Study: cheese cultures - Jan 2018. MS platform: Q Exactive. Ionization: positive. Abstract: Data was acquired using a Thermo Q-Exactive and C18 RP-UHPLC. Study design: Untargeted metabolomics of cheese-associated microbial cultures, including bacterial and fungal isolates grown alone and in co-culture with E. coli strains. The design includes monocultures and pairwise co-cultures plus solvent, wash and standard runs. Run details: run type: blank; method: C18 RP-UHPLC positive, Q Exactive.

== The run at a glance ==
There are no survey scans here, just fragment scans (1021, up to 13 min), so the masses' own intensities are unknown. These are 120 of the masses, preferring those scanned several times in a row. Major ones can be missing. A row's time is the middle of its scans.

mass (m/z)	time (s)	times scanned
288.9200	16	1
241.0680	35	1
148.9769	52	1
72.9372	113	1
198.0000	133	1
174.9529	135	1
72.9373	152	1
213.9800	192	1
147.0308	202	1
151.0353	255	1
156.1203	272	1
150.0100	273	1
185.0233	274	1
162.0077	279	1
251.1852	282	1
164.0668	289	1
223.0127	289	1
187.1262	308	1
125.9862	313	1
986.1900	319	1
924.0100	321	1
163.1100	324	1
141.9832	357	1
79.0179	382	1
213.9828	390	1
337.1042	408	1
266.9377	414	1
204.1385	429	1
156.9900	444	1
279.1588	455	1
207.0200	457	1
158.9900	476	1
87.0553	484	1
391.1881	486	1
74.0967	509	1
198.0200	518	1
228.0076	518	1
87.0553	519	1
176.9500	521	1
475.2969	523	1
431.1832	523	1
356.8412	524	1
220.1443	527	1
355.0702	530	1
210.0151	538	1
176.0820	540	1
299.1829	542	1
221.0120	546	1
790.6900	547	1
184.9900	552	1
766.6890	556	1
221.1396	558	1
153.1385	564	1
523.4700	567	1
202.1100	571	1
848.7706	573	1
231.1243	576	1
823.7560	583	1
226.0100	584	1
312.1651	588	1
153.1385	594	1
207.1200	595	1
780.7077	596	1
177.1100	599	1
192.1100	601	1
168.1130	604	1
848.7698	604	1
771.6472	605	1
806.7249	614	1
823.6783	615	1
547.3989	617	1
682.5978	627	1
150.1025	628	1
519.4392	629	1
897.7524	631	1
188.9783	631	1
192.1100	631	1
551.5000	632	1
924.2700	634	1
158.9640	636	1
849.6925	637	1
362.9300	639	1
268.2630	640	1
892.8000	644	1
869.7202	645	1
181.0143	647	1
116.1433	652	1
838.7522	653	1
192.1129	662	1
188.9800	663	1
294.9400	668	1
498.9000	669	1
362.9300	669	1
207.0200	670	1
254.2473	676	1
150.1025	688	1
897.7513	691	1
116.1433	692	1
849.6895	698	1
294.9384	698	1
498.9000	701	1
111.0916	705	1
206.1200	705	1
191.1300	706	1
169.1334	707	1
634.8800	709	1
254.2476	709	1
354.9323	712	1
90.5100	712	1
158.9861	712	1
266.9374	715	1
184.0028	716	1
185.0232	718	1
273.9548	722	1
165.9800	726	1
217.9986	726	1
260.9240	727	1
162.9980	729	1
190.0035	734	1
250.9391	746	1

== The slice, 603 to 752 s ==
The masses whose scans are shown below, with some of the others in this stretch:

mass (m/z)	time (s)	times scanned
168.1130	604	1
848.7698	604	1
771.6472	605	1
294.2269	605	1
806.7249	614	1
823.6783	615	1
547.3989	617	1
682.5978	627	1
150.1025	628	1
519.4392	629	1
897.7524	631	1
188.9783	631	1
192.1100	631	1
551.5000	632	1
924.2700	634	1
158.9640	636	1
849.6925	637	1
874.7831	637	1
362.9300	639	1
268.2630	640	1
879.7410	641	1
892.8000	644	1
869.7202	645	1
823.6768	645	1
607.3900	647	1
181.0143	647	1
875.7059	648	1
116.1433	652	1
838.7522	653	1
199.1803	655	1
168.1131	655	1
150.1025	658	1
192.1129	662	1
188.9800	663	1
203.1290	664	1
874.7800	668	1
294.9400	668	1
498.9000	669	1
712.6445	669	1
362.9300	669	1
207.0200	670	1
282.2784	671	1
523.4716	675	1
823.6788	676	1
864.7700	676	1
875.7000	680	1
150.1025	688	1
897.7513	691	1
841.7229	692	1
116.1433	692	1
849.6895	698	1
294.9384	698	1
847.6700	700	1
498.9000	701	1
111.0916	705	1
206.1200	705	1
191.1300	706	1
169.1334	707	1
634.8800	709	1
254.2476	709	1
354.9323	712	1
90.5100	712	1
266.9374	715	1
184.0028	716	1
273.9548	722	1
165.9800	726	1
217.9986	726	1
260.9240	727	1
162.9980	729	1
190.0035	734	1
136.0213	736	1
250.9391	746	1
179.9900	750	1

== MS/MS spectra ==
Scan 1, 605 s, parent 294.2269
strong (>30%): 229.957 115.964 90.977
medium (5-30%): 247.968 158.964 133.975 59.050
Reads as inorganic or metal-containing ion.

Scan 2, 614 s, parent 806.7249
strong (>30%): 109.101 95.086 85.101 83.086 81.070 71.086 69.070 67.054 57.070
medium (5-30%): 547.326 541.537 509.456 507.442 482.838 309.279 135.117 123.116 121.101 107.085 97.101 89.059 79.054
Best ion formula, uncertain: C50H96NO6+.
Assigned peaks:
541.537: C38H69O+
509.456: C32H61O4+
507.442: C32H59O4+
309.279: C20H37O2+
135.117: C10H15+
123.116: C9H15+
121.101: C9H13+
109.101: C8H13+
107.085: C8H11+
97.101: C7H13+
95.086: C7H11+
85.101: C6H13+
83.086: C6H11+
81.070: C6H9+
79.054: C6H7+
71.086: C5H11+
69.070: C5H9+
67.054: C5H7+
57.070: C4H9+

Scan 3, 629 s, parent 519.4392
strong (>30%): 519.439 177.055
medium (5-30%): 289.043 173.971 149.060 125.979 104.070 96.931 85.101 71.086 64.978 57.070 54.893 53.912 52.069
Low-mass fragments fit 104.070 C4H10NO2+, 85.101 C6H13+, 71.086 C5H11+, 57.070 C4H9+. No formula scored well. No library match.

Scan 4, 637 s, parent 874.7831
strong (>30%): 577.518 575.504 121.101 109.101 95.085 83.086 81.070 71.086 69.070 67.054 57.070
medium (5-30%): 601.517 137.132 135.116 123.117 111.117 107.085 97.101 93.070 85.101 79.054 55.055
[M+NH4]+ of TG 52:3, C55H100O6 (rule-based lipid annotation).
Assigned peaks:
601.517: C39H69O4+
577.518: C37H69O4+
575.504: C37H67O4+
137.132: C10H17+
135.116: C10H15+
123.117: C9H15+
121.101: C9H13+
111.117: C8H15+
109.101: C8H13+
107.085: C8H11+
97.101: C7H13+
95.085: C7H11+
93.070: C7H9+
85.101: C6H13+
83.086: C6H11+
81.070: C6H9+
79.054: C6H7+
71.086: C5H11+
69.070: C5H9+
67.054: C5H7+
57.070: C4H9+
55.055: C4H7+

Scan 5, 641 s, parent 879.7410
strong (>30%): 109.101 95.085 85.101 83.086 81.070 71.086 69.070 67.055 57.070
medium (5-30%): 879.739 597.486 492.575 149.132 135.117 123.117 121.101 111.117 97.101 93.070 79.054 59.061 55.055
Appears at about the same time as scan 4, and the two masses fit one molecule, C55H100O6, as [M+NH4]+ there and [M+Na]+ here. That would make the ion C55H100NaO6+.
Assigned peaks:
879.739: C55H100NaO6+ (precursor)
149.132: C11H17+
135.117: C10H15+
123.117: C9H15+
121.101: C9H13+
111.117: C8H15+
109.101: C8H13+
97.101: C7H13+
95.085: C7H11+
93.070: C7H9+
85.101: C6H13+
83.086: C6H11+
81.070: C6H9+
79.054: C6H7+
71.086: C5H11+
69.070: C5H9+
67.055: C5H7+
57.070: C4H9+
55.055: C4H7+

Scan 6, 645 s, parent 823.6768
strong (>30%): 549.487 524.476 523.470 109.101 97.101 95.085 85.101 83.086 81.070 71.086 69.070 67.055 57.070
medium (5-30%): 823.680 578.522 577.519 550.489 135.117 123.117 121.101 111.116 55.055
Best ion formula, uncertain: C51H92NaO6+.
Assigned peaks:
823.680: C51H92NaO6+ (precursor)
135.117: C10H15+
123.117: C9H15+
121.101: C9H13+
111.116: C8H15+
109.101: C8H13+
97.101: C7H13+
95.085: C7H11+
85.101: C6H13+
83.086: C6H11+
81.070: C6H9+
71.086: C5H11+
69.070: C5H9+
67.055: C5H7+
57.070: C4H9+
55.055: C4H7+

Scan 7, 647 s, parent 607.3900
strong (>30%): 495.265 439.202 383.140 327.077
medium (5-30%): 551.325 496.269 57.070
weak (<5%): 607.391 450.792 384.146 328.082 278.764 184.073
C38H56O4P+; most likely C38H55O4P as [M+H]+. No structure assigned. Class: Organic phosphoric acids and derivatives.
Possible structures for C38H55O4P [M+H]+ (probability):
CC(C)(C)c1ccc(OP(=O)(Oc2ccc(C(C)(C)C)cc2C(C)(C)C)Oc2ccc(C(C)(C)C)cc2C(C)(C)C)cc1 (in silico): 0.15
(2-tert-butylphenyl) bis(2,4-ditert-butylphenyl) phosphate, CC(C)(C)c1ccc(OP(=O)(Oc2ccccc2C(C)(C)C)Oc2ccc(C(C)(C)C)cc2C(C)(C)C)c(C(C)(C)C)c1: 0.14
other: 0.71
Assigned peaks:
607.391: C38H56O4P+ (precursor)
551.325: C34H48O4P+ (loss of C4H8)
495.265: C30H40O4P+
439.202: C26H32O4P+
383.140: C22H24O4P+
57.070: C4H9+

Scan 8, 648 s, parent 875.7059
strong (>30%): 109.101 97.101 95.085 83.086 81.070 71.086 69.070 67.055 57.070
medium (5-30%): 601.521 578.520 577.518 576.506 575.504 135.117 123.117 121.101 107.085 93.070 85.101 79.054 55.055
Best ion formula, uncertain: C55H96NaO6+.
Assigned peaks:
135.117: C10H15+
123.117: C9H15+
121.101: C9H13+
109.101: C8H13+
107.085: C8H11+
97.101: C7H13+
95.085: C7H11+
93.070: C7H9+
85.101: C6H13+
83.086: C6H11+
81.070: C6H9+
79.054: C6H7+
71.086: C5H11+
69.070: C5H9+
67.055: C5H7+
57.070: C4H9+
55.055: C4H7+

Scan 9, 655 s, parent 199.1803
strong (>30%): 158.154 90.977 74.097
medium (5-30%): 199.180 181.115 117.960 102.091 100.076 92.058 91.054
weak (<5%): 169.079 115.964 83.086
Best ion formula, uncertain: C11H23N2O+. Class: Organic carbonic acids and derivatives.
Assigned peaks:
199.180: C11H23N2O+ (precursor)
158.154: C9H20NO+ (loss of C2H3N)
102.091: C5H12NO+ (loss of C6H11N)
100.076: C5H10NO+ (loss of C6H13N)
91.054: C7H7+
74.097: C4H12N+

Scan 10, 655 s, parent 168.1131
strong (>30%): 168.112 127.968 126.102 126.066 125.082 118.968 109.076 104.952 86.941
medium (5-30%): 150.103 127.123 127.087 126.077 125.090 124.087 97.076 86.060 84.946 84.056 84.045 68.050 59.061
Ion formula C8H14N3O+; adduct and structure open. Another ion of the same compound would help confirm this.
Assigned peaks:
168.112: C8H14N3O+ (precursor)
150.103: C8H12N3+ (loss of H2O)
127.087: C6H11N2O+ (loss of C2H3N)
126.102: C6H12N3+ (loss of C2H2O)
126.066: C5H8N3O+ (loss of C3H6)
124.087: C6H10N3+ (loss of C2H4O)
109.076: C6H9N2+ (loss of C2H5NO)
97.076: C5H9N2+ (loss of C3H5NO)
86.060: C4H8NO+ (loss of C4H6N2)
84.056: C3H6N3+ (loss of C5H8O)
84.045: C4H6NO+ (loss of C4H8N2)
68.050: C4H6N+
59.061: C2H7N2+

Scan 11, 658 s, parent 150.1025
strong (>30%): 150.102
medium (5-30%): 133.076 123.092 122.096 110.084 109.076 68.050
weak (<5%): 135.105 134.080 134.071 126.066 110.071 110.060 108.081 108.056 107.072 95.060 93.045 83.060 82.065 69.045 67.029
Ion formula C8H12N3+; adduct and structure open.
Assigned peaks:
150.102: C8H12N3+ (precursor)
134.071: C7H8N3+ (loss of CH4)
133.076: C8H9N2+ (loss of NH3)
123.092: C7H11N2+ (loss of HCN)
110.071: C5H8N3+ (loss of C3H4)
109.076: C6H9N2+ (loss of C2H3N)
108.056: C5H6N3+ (loss of C3H6)
83.060: C4H7N2+ (loss of C4H5N)
69.045: C3H5N2+ (loss of C5H7N)
68.050: C4H6N+ (loss of C4H6N2)

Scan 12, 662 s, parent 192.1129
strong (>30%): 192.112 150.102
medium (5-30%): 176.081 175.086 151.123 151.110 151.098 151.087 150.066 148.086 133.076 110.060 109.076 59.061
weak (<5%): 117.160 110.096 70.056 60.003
Ion formula C10H14N3O+; adduct and structure open.
Assigned peaks:
192.112: C10H14N3O+ (precursor)
176.081: C9H10N3O+ (loss of CH4)
175.086: C10H11N2O+ (loss of NH3)
151.087: C8H11N2O+ (loss of C2H3N)
150.102: C8H12N3+ (loss of C2H2O)
150.066: C7H8N3O+ (loss of C3H6)
148.086: C8H10N3+ (loss of C2H4O)
133.076: C8H9N2+ (loss of C2H5NO)
110.096: C7H12N+ (loss of C3H2N2O)
110.060: C6H8NO+ (loss of C4H6N2)
109.076: C6H9N2+ (loss of C4H5NO)
59.061: C2H7N2+

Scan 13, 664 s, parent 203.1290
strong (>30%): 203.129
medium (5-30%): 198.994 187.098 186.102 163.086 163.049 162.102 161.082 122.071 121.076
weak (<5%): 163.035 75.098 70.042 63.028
Ion formula C11H15N4+; adduct and structure open.
Assigned peaks:
203.129: C11H15N4+ (precursor)
187.098: C10H11N4+ (loss of CH4)
186.102: C11H12N3+ (loss of NH3)
162.102: C9H12N3+ (loss of C2H3N)
161.082: C8H9N4+ (loss of C3H6)
122.071: C6H8N3+ (loss of C5H7N)
121.076: C7H9N2+ (loss of C4H6N2)

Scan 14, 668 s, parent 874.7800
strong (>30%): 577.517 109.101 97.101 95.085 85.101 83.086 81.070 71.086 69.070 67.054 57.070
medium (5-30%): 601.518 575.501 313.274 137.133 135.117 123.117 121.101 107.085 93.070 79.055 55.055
Best ion formula, uncertain: C55H104NO6+.
Assigned peaks:
601.518: C39H69O4+
577.517: C37H69O4+
575.501: C37H67O4+
313.274: C19H37O3+
137.133: C10H17+
135.117: C10H15+
123.117: C9H15+
121.101: C9H13+
109.101: C8H13+
107.085: C8H11+
97.101: C7H13+
95.085: C7H11+
93.070: C7H9+
85.101: C6H13+
83.086: C6H11+
81.070: C6H9+
79.055: C6H7+
71.086: C5H11+
69.070: C5H9+
67.054: C5H7+
57.070: C4H9+
55.055: C4H7+

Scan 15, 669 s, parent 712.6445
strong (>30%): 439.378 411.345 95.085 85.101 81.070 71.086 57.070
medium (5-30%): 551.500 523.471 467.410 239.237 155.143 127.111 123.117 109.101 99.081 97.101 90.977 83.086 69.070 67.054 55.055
[M+NH4]+ of TG 40:0, C43H82O6 (rule-based lipid annotation). Only the total of carbons and double bonds is known.
Assigned peaks:
551.500: C35H67O4+
523.471: C33H63O4+
467.410: C29H55O4+
439.378: C27H51O4+
411.345: C25H47O4+
239.237: C16H31O+
155.143: C10H19O+
127.111: C8H15O+
123.117: C9H15+
109.101: C8H13+
99.081: C6H11O+
97.101: C7H13+
95.085: C7H11+
85.101: C6H13+
83.086: C6H11+
81.070: C6H9+
71.086: C5H11+
69.070: C5H9+
67.054: C5H7+
57.070: C4H9+
55.055: C4H7+

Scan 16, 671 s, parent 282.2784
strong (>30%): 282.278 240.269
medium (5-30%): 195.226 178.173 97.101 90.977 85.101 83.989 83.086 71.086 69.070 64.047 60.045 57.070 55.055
Ion formula C18H36NO+; adduct and structure open.
Possible structures (probability):
N-[(E)-hexadec-2-enyl]acetamide, CCCCCCCCCCCCCC=CCNC(C)=O as [M+H]+: 0.44
N-[(2S,3R)-3-hydroxyhexadecan-2-yl]acetamide, CCCCCCCCCCCCCC(O)C(C)NC(C)=O as [M+H-H2O]+: 0.08
other: 0.48
Assigned peaks:
282.278: C18H36NO+ (precursor)
240.269: C16H34N+ (loss of C2H2O)
97.101: C7H13+
85.101: C6H13+
83.086: C6H11+
71.086: C5H11+
69.070: C5H9+
60.045: C2H6NO+
57.070: C4H9+
55.055: C4H7+

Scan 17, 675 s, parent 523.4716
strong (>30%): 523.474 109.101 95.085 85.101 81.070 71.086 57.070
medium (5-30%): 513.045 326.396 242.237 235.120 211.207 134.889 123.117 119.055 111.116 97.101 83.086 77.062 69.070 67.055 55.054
C33H63O4+; most likely C33H64O5 as [M+H-H2O]+. No structure assigned. Class: Glycerolipids.
Assigned peaks:
523.474: C33H63O4+ (precursor)
211.207: C14H27O+
123.117: C9H15+
111.116: C8H15+
109.101: C8H13+
97.101: C7H13+
95.085: C7H11+
85.101: C6H13+
83.086: C6H11+
81.070: C6H9+
71.086: C5H11+
69.070: C5H9+
67.055: C5H7+
57.070: C4H9+
55.054: C4H7+

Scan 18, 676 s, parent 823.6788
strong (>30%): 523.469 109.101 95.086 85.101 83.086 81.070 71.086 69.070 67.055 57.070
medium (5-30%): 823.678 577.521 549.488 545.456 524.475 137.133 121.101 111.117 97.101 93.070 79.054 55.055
Best ion formula, uncertain: C51H92NaO6+.
Assigned peaks:
823.678: C51H92NaO6+ (precursor)
137.133: C10H17+
121.101: C9H13+
111.117: C8H15+
109.101: C8H13+
97.101: C7H13+
95.086: C7H11+
93.070: C7H9+
85.101: C6H13+
83.086: C6H11+
81.070: C6H9+
79.054: C6H7+
71.086: C5H11+
69.070: C5H9+
67.055: C5H7+
57.070: C4H9+
55.055: C4H7+

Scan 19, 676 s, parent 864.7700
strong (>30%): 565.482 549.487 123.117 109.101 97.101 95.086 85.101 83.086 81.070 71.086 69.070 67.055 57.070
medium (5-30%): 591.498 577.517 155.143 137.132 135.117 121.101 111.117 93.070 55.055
C53H102NO7+; most likely C53H98O7 as [M+NH4]+. No structure assigned. Class: Glycerolipids.
Assigned peaks:
591.498: C37H67O5+
577.517: C37H69O4+
565.482: C35H65O5+
549.487: C35H65O4+
155.143: C10H19O+
137.132: C10H17+
135.117: C10H15+
123.117: C9H15+
121.101: C9H13+
111.117: C8H15+
109.101: C8H13+
97.101: C7H13+
95.086: C7H11+
93.070: C7H9+
85.101: C6H13+
83.086: C6H11+
81.070: C6H9+
71.086: C5H11+
69.070: C5H9+
67.055: C5H7+
57.070: C4H9+
55.055: C4H7+

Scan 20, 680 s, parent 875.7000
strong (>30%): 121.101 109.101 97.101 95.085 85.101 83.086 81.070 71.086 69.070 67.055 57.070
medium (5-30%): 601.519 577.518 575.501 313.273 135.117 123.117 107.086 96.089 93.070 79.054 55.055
Low-mass fragments fit 135.117 C10H15+, 123.117 C9H15+, 109.101 C8H13+, 107.086 C8H11+, 97.101 C7H13+, 95.085 C7H11+, 93.070 C7H9+, 85.101 C6H13+, 83.086 C6H11+, 81.070 C6H9+, 79.054 C6H7+, 71.086 C5H11+, 69.070 C5H9+, 67.055 C5H7+, 57.070 C4H9+, 55.055 C4H7+. No formula scored well. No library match.

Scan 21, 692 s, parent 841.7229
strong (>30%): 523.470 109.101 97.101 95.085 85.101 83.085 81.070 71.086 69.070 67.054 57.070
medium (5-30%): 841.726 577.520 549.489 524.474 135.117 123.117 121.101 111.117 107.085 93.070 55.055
Best ion formula, uncertain: C52H98NaO6+.
Assigned peaks:
841.726: C52H98NaO6+ (precursor)
135.117: C10H15+
123.117: C9H15+
121.101: C9H13+
111.117: C8H15+
109.101: C8H13+
107.085: C8H11+
97.101: C7H13+
95.085: C7H11+
93.070: C7H9+
85.101: C6H13+
83.085: C6H11+
81.070: C6H9+
71.086: C5H11+
69.070: C5H9+
67.054: C5H7+
57.070: C4H9+
55.055: C4H7+

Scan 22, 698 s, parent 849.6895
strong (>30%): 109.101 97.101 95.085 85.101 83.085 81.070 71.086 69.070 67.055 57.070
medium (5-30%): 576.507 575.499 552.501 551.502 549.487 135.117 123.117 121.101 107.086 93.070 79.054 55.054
Best ion formula, uncertain: C53H94NaO6+.
Assigned peaks:
135.117: C10H15+
123.117: C9H15+
121.101: C9H13+
109.101: C8H13+
107.086: C8H11+
97.101: C7H13+
95.085: C7H11+
93.070: C7H9+
85.101: C6H13+
83.085: C6H11+
81.070: C6H9+
79.054: C6H7+
71.086: C5H11+
69.070: C5H9+
67.055: C5H7+
57.070: C4H9+
55.054: C4H7+

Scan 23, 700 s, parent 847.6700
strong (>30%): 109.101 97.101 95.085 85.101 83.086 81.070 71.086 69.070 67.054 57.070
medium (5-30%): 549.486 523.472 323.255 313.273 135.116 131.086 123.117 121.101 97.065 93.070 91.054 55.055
Low-mass fragments fit 131.086 C10H11+, 121.101 C9H13+, 109.101 C8H13+, 97.101 C7H13+, 95.085 C7H11+, 85.101 C6H13+, 83.086 C6H11+, 81.070 C6H9+, 71.086 C5H11+, 69.070 C5H9+, 67.054 C5H7+, 57.070 C4H9+, 55.055 C4H7+. No formula scored well. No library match.

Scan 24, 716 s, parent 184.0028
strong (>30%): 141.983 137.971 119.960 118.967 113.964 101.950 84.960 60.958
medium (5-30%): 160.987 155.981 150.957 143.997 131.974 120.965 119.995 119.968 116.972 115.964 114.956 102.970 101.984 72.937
Reads as inorganic or metal-containing ion.

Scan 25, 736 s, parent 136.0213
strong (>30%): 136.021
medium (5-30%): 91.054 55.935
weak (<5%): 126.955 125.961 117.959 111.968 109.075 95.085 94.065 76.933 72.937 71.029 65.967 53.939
Reads as inorganic or metal-containing ion.

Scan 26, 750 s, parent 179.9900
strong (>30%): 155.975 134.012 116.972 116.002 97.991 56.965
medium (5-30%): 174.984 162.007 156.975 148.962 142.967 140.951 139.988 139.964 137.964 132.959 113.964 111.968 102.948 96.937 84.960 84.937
Reads as inorganic or metal-containing ion.

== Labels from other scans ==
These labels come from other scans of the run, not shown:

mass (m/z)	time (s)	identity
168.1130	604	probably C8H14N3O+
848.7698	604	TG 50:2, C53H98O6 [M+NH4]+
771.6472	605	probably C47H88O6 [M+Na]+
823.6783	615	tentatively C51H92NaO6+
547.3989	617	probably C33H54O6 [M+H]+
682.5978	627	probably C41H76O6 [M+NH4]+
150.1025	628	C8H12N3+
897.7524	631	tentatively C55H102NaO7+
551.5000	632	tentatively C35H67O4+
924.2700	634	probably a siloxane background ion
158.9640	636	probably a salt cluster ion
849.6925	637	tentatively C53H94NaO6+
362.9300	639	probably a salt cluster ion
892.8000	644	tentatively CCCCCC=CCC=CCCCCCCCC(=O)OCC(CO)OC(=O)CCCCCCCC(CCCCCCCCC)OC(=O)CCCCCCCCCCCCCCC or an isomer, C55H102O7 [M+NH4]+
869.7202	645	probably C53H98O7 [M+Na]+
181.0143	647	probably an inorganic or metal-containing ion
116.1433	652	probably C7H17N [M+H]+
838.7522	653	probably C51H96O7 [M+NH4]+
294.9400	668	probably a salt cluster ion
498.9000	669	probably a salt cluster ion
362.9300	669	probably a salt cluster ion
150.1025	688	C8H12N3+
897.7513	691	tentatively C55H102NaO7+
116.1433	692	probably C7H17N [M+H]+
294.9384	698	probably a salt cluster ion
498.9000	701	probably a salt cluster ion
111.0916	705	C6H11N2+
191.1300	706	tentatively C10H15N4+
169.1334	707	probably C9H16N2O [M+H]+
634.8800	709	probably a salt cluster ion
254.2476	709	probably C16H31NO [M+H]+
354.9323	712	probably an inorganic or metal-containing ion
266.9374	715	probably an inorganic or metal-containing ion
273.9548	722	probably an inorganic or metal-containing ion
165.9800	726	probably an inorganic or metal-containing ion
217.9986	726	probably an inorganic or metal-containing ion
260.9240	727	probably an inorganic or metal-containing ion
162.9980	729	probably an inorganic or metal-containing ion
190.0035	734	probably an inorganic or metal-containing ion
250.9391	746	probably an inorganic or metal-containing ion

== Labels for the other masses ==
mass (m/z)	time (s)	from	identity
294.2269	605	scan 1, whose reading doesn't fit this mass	unknown
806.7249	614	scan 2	tentatively C50H96NO6+
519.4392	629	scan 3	unknown
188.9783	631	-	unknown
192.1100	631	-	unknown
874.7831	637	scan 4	TG 52:3, C55H100O6 [M+NH4]+
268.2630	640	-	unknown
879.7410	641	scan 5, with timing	probably [M+Na]+ of the molecule that gives 874.7831 (TG 52:3)
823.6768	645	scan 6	tentatively C51H92NaO6+
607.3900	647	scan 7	probably C38H55O4P [M+H]+
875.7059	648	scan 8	tentatively C55H96NaO6+
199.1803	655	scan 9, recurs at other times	tentatively C11H23N2O+ (perhaps background, or a peak's tail)
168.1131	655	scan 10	probably C8H14N3O+
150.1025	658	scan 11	C8H12N3+
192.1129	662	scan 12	C10H14N3O+
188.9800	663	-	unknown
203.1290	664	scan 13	C11H15N4+
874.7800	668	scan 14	tentatively C55H104NO6+
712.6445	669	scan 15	TG 40:0, C43H82O6 [M+NH4]+
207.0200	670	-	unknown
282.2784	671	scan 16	C18H36NO+
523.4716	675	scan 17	probably C33H64O5 [M+H-H2O]+
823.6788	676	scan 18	tentatively C51H92NaO6+
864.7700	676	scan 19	probably C53H98O7 [M+NH4]+
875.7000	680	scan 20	unknown
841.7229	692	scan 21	tentatively C52H98NaO6+
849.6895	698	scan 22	tentatively C53H94NaO6+
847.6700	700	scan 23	unknown
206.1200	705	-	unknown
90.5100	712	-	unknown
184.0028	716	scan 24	probably an inorganic or metal-containing ion
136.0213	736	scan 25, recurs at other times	probably an inorganic or metal-containing ion (perhaps background, or a peak's tail)
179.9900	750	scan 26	probably an inorganic or metal-containing ion

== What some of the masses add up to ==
- At 637 s, 2 masses probably come from one molecule, TG 52:3 (C55H100O6): 874.7831 [M+NH4]+ and 879.7410 [M+Na]+.